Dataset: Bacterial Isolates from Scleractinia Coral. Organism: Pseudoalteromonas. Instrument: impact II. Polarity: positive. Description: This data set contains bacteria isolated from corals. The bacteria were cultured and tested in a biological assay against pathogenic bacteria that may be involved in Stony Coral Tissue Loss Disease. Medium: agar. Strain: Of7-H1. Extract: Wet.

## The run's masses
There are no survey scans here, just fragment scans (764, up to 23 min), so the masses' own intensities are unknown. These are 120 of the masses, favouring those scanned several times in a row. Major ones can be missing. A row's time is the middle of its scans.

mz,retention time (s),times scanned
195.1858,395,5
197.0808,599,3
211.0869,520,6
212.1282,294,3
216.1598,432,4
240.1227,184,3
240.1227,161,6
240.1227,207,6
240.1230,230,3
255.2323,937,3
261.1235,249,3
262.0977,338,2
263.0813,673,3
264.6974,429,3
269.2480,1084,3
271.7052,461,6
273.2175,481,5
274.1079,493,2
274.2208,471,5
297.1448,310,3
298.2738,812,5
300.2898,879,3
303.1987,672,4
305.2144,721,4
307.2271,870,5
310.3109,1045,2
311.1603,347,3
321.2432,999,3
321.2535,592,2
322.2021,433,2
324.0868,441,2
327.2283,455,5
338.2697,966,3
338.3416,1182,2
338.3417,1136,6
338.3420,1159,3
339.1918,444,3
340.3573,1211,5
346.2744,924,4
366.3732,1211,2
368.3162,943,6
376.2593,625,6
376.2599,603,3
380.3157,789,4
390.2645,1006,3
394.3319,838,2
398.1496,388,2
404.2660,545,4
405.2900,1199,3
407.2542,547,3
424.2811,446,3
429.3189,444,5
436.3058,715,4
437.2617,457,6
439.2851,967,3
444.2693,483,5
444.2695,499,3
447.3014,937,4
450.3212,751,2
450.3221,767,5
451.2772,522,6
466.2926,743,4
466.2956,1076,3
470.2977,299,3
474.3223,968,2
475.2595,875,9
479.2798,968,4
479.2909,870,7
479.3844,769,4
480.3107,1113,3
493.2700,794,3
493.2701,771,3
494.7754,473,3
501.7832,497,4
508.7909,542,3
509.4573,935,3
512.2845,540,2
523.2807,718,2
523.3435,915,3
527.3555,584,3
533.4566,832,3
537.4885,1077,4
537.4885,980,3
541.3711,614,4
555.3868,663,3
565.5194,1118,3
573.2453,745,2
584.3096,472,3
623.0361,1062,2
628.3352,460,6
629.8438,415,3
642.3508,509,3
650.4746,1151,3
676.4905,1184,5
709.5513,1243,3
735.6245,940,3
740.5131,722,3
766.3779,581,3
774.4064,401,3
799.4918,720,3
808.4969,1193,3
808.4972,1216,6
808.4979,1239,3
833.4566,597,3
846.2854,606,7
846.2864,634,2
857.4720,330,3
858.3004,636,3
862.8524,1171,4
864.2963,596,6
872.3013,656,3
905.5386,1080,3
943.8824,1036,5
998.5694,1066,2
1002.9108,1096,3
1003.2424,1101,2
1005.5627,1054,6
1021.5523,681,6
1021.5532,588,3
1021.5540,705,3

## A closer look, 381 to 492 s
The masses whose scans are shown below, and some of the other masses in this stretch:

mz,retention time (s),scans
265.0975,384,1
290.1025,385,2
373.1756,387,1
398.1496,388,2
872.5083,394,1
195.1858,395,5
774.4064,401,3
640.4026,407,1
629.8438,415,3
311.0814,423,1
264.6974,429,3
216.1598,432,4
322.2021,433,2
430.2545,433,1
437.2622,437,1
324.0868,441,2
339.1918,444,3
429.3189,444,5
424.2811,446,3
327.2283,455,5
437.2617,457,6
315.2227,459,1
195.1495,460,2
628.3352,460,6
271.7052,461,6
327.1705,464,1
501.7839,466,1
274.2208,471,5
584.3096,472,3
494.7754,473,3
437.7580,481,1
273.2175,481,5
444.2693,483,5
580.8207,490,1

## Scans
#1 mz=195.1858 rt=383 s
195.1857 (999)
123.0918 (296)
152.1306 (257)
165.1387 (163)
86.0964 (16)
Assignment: Composition C12H23N2+; not identified further. (p = 1.00). Likely class: Azoles.
Assigned peaks:
86.0964: C5H12N+ (C7H11N lost)
123.0918: C7H11N2+ (C5H12 lost)
165.1387: C10H17N2+ (C2H6 lost)
195.1857: C12H23N2+ (precursor)

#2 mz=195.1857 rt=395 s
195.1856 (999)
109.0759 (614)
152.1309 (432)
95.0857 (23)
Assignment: Composition C12H23N2+; not identified further. (p = 1.00). Likely class: Azoles.
Assigned peaks:
109.0759: C6H9N2+ (C6H14 lost)
195.1856: C12H23N2+ (precursor)

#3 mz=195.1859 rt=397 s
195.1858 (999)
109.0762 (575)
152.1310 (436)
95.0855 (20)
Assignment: Composition C12H23N2+; not identified further. (p = 1.00). Likely class: Azoles.
Assigned peaks:
109.0762: C6H9N2+ (C6H14 lost)
195.1858: C12H23N2+ (precursor)

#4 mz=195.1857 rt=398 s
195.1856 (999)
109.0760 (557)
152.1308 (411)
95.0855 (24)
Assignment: Composition C12H23N2+; not identified further. (p = 1.00). Likely class: Azoles.
Assigned peaks:
95.0855: C7H11+ (C5H12N2 lost)
109.0760: C6H9N2+ (C6H14 lost)
195.1856: C12H23N2+ (precursor)

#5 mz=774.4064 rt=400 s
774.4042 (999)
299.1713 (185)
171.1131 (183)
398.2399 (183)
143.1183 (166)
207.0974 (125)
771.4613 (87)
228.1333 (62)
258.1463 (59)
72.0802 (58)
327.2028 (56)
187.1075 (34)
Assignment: Fragments with one fitting formula: 143.1183 C7H15N2O+, 72.0802 C4H10N+.

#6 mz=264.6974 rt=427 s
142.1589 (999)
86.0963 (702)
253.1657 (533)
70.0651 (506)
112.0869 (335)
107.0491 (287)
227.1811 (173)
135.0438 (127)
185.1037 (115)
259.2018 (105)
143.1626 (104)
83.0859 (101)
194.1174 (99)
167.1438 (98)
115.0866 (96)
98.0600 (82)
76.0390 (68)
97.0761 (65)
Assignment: Unknown.

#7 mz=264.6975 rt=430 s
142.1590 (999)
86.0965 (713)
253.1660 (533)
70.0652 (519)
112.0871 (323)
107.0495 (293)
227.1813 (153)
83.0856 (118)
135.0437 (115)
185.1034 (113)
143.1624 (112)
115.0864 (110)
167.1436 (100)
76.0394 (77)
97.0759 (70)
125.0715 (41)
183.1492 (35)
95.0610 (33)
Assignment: Unassigned.

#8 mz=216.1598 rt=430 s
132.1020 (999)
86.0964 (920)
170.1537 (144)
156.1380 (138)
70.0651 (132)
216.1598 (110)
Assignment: Likely formula C11H21NO3 ([M+H]+, ion C11H22NO3+). (p = 1.00). Likely class: Carboxylic acids and derivatives.
Assigned peaks:
70.0651: C4H8N+ (C7H14O3 lost)
86.0964: C5H12N+ (C6H10O3 lost)
132.1020: C6H14NO2+ (C5H8O lost)
156.1380: C9H18NO+ (C2H4O2 lost)
170.1537: C10H20NO+ (CH2O2 lost)
216.1598: C11H22NO3+ (precursor)

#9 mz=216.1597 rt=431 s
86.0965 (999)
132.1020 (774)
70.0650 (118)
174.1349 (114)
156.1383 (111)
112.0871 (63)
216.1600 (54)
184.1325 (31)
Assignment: Likely formula C11H21NO3 ([M+H]+, ion C11H22NO3+). (p = 0.96).
Chance of each structure for C11H21NO3 [M+H]+:
0.05 4-methyl-2-(3-methylbutanoylamino)pentanoic acid, CC(C)CC(=O)NC(CC(C)C)C(=O)O (in silico)
0.05 4-methyl-2-(2-methylbutanoylamino)pentanoic acid, CCC(C)C(=O)NC(CC(C)C)C(=O)O
0.90 other
Assigned peaks:
70.0650: C4H8N+ (C7H14O3 lost)
86.0965: C5H12N+ (C6H10O3 lost)
132.1020: C6H14NO2+ (C5H8O lost)
156.1383: C9H18NO+ (C2H4O2 lost)
216.1600: C11H22NO3+ (precursor)

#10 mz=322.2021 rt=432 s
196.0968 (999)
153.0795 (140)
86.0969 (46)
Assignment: Likely formula C18H27NO4 ([M+H]+, ion C18H28NO4+). (p = 0.74).
Assigned peaks:
86.0969: C5H12N+
196.0968: C10H14NO3+ (C8H14O lost)

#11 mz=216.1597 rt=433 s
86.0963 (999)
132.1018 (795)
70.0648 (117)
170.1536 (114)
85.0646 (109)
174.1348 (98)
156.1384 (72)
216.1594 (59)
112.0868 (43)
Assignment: Composition C11H22NO3+; not identified further. (p = 1.00). Likely class: Carboxylic acids and derivatives.
Assigned peaks:
70.0648: C4H8N+ (C7H14O3 lost)
85.0646: C5H9O+ (C6H13NO2 lost)
86.0963: C5H12N+ (C6H10O3 lost)
132.1018: C6H14NO2+ (C5H8O lost)
156.1384: C9H18NO+ (C2H4O2 lost)
170.1536: C10H20NO+ (CH2O2 lost)
216.1594: C11H22NO3+ (precursor)

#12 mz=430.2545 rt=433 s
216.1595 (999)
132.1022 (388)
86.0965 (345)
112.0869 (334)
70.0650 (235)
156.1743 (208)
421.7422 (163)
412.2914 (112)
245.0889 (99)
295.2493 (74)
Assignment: Tentative formulas, best first: C20H36N3O7+ 0.13. Fragments with one fitting formula: 156.1743 C10H22N+, 132.1022 C6H14NO2+, 86.0965 C5H12N+, 70.0650 C4H8N+.

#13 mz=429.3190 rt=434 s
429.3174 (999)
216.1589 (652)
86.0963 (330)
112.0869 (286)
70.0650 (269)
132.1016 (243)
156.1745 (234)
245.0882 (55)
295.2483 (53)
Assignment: Tentative composition C20H41N6O4+. (p = 0.66).
Assigned peaks:
70.0650: C4H8N+
86.0963: C5H12N+
112.0869: C5H10N3+
132.1016: C6H14NO2+
156.1745: C10H22N+
216.1589: C11H22NO3+
295.2483: C16H31N4O+ (C4H10N2O3 lost)
429.3174: C20H41N6O4+ (precursor)

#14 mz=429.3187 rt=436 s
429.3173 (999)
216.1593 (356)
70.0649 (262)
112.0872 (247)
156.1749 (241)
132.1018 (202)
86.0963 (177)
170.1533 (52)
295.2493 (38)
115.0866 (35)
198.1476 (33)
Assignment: Tentative composition C20H41N6O4+. (p = 0.66).
Assigned peaks:
70.0649: C4H8N+
86.0963: C5H12N+
112.0872: C5H10N3+
115.0866: C5H11N2O+
132.1018: C6H14NO2+
156.1749: C10H22N+
170.1533: C10H20NO+
216.1593: C11H22NO3+
295.2493: C16H31N4O+ (C4H10N2O3 lost)
429.3173: C20H41N6O4+ (precursor)

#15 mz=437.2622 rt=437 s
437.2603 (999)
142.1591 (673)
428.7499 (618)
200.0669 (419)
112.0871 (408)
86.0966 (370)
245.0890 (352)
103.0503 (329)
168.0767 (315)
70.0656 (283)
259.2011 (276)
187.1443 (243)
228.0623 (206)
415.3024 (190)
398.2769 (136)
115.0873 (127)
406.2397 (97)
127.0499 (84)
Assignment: Fragments with one fitting formula: 142.1591 C9H20N+, 127.0499 C5H7N2O2+, 115.0873 C5H11N2O+, 86.0966 C5H12N+, 70.0656 C4H8N+.

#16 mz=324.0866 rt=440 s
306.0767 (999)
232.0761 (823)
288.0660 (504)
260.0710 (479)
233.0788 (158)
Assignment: Likely formula C18H13NO5 ([M+H]+, ion C18H14NO5+). (p = 0.99).
Assigned peaks:
232.0761: C16H10NO+ (C2H4O4 lost)
260.0710: C17H10NO2+ (CH2O2 + H2O lost)
288.0660: C18H10NO3+ (2 H2O lost)
306.0767: C18H12NO4+ (H2O lost)

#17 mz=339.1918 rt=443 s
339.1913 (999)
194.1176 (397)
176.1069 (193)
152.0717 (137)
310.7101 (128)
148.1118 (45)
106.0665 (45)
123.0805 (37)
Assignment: Likely formula C17H26N2O5 ([M+H]+, ion C17H27N2O5+). (p = 0.82). Likely class: Carboxylic acids and derivatives.
Assigned peaks:
123.0805: C8H11O+
148.1118: C10H14N+ (C7H13NO5 lost)
176.1069: C11H14NO+ (C6H13NO4 lost)
194.1176: C11H16NO2+ (C6H11NO3 lost)
339.1913: C17H27N2O5+ (precursor)

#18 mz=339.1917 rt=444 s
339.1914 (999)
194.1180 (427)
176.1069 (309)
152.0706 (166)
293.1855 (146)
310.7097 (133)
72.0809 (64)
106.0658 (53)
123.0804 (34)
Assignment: Likely formula C17H26N2O5 ([M+H]+, ion C17H27N2O5+). (p = 0.84). Likely class: Carboxylic acids and derivatives.
Assigned peaks:
72.0809: C4H10N+
106.0658: C7H8N+
123.0804: C8H11O+
152.0706: C8H10NO2+ (C9H17NO3 lost)
176.1069: C11H14NO+ (C6H13NO4 lost)
194.1180: C11H16NO2+ (C6H11NO3 lost)
293.1855: C16H25N2O3+ (CH2O2 lost)
339.1914: C17H27N2O5+ (precursor)

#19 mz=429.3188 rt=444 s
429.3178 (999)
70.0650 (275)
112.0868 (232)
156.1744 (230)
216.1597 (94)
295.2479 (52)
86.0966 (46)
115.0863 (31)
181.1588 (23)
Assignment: Likely formula C20H40N6O4 ([M+H]+, ion C20H41N6O4+). (p = 0.96). Likely class: Carboxylic acids and derivatives.
Chance of each structure for C20H40N6O4 [M+H]+:
0.13 CCCCCCCCCC(CC(=O)NCC(=O)O)NC(=O)C(N)CCCN=C(N)N (in silico)
0.87 other
Assigned peaks:
70.0650: C4H8N+
86.0966: C5H12N+
112.0868: C5H10N3+
115.0863: C5H11N2O+
156.1744: C10H22N+
181.1588: C12H21O+
216.1597: C11H22NO3+
295.2479: C16H31N4O+ (C4H10N2O3 lost)
429.3178: C20H41N6O4+ (precursor)

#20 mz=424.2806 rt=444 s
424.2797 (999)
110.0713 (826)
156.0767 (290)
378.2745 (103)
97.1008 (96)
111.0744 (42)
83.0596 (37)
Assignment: Likely formula C22H37N3O5 ([M+H]+, ion C22H38N3O5+). (p = 0.98). Likely class: Carboxylic acids and derivatives.
Chance of each structure for C22H37N3O5 [M+H]+:
0.13 O=C(O)CCCCCCCCCCCCCCC(=O)NC(Cc1cnc[nH]1)C(=O)O (in silico)
0.03 CCCCCCCC(=O)OCCCCCCCC(=O)NC(Cc1cnc[nH]1)C(=O)O (in silico)
0.84 other
Assigned peaks:
83.0596: C4H7N2+
97.1008: C7H13+
110.0713: C5H8N3+
156.0767: C6H10N3O2+
378.2745: C21H36N3O3+ (CH2O2 lost)
424.2797: C22H38N3O5+ (precursor)

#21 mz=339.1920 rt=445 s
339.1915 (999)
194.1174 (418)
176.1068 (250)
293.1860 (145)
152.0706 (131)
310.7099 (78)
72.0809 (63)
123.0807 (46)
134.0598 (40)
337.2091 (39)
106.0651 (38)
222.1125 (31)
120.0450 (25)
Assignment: Likely formula C17H26N2O5 ([M+H]+, ion C17H27N2O5+). (p = 0.85). Likely class: Carboxylic acids and derivatives.
Assigned peaks:
72.0809: C4H10N+
106.0651: C7H8N+
120.0450: C7H6NO+
123.0807: C8H11O+
134.0598: C8H8NO+
152.0706: C8H10NO2+ (C9H17NO3 lost)
176.1068: C11H14NO+ (C6H13NO4 lost)
194.1174: C11H16NO2+ (C6H11NO3 lost)
222.1125: C12H16NO3+ (C5H11NO2 lost)
293.1860: C16H25N2O3+ (CH2O2 lost)
339.1915: C17H27N2O5+ (precursor)

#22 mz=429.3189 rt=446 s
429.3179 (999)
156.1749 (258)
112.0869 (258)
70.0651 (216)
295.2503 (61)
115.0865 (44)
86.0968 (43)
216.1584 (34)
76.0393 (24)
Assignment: Likely formula C20H40N6O4 ([M+H]+, ion C20H41N6O4+). (p = 0.97). Likely class: Carboxylic acids and derivatives.
Chance of each structure for C20H40N6O4 [M+H]+:
0.13 CCCCCCCCCC(CC(=O)NCC(=O)O)NC(=O)C(N)CCCN=C(N)N (in silico)
0.87 other
Assigned peaks:
70.0651: C4H8N+
76.0393: C2H6NO2+
86.0968: C5H12N+
112.0869: C5H10N3+
115.0865: C5H11N2O+
156.1749: C10H22N+
216.1584: C11H22NO3+
429.3179: C20H41N6O4+ (precursor)

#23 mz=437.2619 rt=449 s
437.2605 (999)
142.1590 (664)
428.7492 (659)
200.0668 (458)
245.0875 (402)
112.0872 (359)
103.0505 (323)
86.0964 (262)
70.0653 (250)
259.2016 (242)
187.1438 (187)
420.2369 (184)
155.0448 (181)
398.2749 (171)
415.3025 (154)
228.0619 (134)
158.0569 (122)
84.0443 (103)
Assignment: Losses from the precursor: NH3 to 420.2369. Fragments with one fitting formula: 155.0448 C6H7N2O3+, 142.1590 C9H20N+, 86.0964 C5H12N+, 84.0443 C4H6NO+, 70.0653 C4H8N+.

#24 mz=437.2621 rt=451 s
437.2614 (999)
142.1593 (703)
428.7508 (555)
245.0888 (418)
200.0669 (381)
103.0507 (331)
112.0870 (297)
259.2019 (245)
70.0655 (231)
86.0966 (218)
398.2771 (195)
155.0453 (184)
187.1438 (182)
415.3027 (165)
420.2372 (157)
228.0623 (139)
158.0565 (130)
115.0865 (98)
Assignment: Losses from the precursor: NH3 to 420.2372. Fragments with one fitting formula: 142.1593 C9H20N+, 115.0865 C5H11N2O+, 86.0966 C5H12N+, 70.0655 C4H8N+.

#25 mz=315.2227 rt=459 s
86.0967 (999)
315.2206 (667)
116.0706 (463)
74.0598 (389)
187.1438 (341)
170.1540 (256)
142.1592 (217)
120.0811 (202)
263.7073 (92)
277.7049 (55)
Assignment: Fragments with one fitting formula: 142.1592 C9H20N+, 86.0967 C5H12N+, 74.0598 C3H8NO+.

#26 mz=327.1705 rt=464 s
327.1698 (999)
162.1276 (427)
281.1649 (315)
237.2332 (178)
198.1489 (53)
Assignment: Likely formula C19H22N2O3 ([M+H]+, ion C19H23N2O3+). (p = 0.78).
Assigned peaks:
162.1276: C11H16N+ (C8H7NO3 lost)
281.1649: C18H21N2O+ (CH2O2 lost)
327.1698: C19H23N2O3+ (precursor)

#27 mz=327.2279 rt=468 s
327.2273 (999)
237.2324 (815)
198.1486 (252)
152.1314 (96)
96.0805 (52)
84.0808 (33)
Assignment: Tentative formulas, best first: C17H31N2O4+ 0.69. If C17H31N2O4+: assigned product ions: 237.2324 C15H29N2+, 198.1486 C11H20NO2+, 96.0805 C6H10N+, 84.0808 C5H10N+.

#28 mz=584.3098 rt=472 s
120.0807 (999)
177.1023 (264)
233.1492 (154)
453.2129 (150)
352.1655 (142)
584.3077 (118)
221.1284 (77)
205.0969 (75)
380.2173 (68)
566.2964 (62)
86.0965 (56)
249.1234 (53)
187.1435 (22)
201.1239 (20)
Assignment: Fragments with one fitting formula: 120.0807 C8H10N+, 86.0965 C5H12N+.

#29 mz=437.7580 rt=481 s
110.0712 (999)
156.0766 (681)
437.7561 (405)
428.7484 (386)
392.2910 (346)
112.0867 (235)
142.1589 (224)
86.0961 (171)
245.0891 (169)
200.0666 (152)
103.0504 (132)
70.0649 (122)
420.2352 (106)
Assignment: Fragments with one fitting formula: 142.1589 C9H20N+, 86.0961 C5H12N+, 70.0649 C4H8N+.

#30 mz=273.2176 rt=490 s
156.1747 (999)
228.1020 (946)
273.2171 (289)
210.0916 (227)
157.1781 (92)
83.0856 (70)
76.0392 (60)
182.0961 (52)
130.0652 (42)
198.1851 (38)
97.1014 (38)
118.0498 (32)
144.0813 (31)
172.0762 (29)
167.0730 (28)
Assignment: Likely formula C14H28N2O3 ([M+H]+, ion C14H29N2O3+).

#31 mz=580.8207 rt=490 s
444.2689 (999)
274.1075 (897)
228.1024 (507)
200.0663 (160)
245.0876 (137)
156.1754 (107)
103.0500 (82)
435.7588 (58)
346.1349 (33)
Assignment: Fragments with one fitting formula: 156.1754 C10H22N+, 103.0500 C3H7N2O2+.

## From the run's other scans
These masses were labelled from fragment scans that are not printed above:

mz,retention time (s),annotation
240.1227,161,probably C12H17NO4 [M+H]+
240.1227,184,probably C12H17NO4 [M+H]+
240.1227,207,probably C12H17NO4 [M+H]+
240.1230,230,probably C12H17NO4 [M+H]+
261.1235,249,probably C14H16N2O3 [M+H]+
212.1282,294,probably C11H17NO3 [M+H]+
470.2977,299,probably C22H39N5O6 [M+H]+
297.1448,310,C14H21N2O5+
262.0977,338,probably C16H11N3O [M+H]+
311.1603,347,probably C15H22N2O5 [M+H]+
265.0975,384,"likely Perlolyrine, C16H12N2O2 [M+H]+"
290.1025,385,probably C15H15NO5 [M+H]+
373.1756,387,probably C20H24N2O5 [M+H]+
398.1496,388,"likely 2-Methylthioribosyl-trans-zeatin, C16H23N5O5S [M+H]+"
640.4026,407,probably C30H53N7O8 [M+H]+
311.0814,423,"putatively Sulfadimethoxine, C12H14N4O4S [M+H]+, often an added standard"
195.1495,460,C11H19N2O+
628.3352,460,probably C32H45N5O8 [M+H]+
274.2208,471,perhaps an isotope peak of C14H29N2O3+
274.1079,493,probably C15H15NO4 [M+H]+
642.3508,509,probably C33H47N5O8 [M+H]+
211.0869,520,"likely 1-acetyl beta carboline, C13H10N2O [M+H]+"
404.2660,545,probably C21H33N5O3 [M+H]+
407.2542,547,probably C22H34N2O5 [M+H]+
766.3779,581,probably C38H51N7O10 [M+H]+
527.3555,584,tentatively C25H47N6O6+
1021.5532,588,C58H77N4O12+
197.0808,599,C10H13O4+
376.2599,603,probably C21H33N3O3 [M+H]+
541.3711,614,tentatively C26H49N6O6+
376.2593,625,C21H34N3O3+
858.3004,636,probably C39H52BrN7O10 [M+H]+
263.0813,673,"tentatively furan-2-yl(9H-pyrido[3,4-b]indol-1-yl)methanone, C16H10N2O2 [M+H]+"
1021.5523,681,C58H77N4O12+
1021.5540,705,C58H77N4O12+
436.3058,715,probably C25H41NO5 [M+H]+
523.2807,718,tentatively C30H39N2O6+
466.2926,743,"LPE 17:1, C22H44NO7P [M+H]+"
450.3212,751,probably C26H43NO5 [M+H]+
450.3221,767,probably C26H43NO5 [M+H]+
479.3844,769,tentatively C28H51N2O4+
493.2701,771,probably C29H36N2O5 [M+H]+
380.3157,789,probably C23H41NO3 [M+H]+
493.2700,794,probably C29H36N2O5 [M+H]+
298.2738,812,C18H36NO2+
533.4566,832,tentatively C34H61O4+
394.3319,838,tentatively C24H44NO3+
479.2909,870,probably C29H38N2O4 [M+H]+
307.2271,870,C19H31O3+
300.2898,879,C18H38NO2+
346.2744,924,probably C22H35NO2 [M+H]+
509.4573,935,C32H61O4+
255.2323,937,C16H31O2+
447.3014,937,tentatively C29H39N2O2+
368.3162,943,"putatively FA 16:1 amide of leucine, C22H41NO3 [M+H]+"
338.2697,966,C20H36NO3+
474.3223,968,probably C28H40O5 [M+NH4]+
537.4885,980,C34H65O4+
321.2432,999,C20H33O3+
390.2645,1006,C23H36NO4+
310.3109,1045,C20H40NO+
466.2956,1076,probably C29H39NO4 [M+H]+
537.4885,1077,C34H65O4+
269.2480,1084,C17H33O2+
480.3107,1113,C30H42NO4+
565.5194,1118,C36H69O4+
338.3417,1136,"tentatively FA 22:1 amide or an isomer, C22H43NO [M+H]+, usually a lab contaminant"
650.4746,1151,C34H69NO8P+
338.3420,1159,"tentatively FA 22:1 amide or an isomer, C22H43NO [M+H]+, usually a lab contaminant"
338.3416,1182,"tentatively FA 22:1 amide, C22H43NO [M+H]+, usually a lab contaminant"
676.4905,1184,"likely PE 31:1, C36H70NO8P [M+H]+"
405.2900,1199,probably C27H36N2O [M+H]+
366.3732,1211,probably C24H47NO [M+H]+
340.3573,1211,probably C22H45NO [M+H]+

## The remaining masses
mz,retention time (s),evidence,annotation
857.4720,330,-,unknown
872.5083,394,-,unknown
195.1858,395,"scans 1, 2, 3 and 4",C12H23N2+
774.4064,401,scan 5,unknown
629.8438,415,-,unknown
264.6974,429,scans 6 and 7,unknown
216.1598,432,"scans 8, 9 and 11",probably C11H21NO3 [M+H]+
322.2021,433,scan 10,probably C18H27NO4 [M+H]+
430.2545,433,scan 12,unknown
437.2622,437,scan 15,unknown
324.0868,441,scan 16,probably C18H13NO5 [M+H]+
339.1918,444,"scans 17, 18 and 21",probably C17H26N2O5 [M+H]+
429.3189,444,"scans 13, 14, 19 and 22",probably C20H40N6O4 [M+H]+
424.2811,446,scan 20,probably C22H37N3O5 [M+H]+
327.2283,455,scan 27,unknown
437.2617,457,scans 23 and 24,unknown
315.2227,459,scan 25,unknown
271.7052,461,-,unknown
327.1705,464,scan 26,probably C19H22N2O3 [M+H]+
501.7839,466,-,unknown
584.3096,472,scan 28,unknown
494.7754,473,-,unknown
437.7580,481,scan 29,unknown
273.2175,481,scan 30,probably C14H28N2O3 [M+H]+
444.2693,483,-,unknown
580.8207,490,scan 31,unknown
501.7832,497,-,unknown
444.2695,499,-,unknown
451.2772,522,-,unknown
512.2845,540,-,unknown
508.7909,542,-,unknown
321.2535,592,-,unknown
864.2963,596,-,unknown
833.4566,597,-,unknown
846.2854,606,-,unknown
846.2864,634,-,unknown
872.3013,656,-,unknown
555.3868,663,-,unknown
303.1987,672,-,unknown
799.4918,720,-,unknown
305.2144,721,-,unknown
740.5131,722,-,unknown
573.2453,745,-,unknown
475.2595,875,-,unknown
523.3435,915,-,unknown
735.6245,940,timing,probably [2M+H]+ of the molecule that gives 368.3162 (putatively FA 16:1 amide of leucine)
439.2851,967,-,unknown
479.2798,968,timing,probably [M+Na]+ of the molecule that gives 474.3223 (C28H40O5)
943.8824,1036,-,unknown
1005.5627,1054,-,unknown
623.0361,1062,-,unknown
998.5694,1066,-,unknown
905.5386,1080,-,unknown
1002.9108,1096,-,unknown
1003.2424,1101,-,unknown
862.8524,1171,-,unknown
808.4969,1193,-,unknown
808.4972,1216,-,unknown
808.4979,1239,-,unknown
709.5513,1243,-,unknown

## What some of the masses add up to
- At 943 s, 2 masses probably come from one molecule, putatively FA 16:1 amide of leucine (C22H41NO3): 368.3162 [M+H]+ and 735.6245 [2M+H]+.
- At 968 s, 2 masses probably come from one molecule, C28H40O5: 474.3223 [M+NH4]+ and 479.2798 [M+Na]+.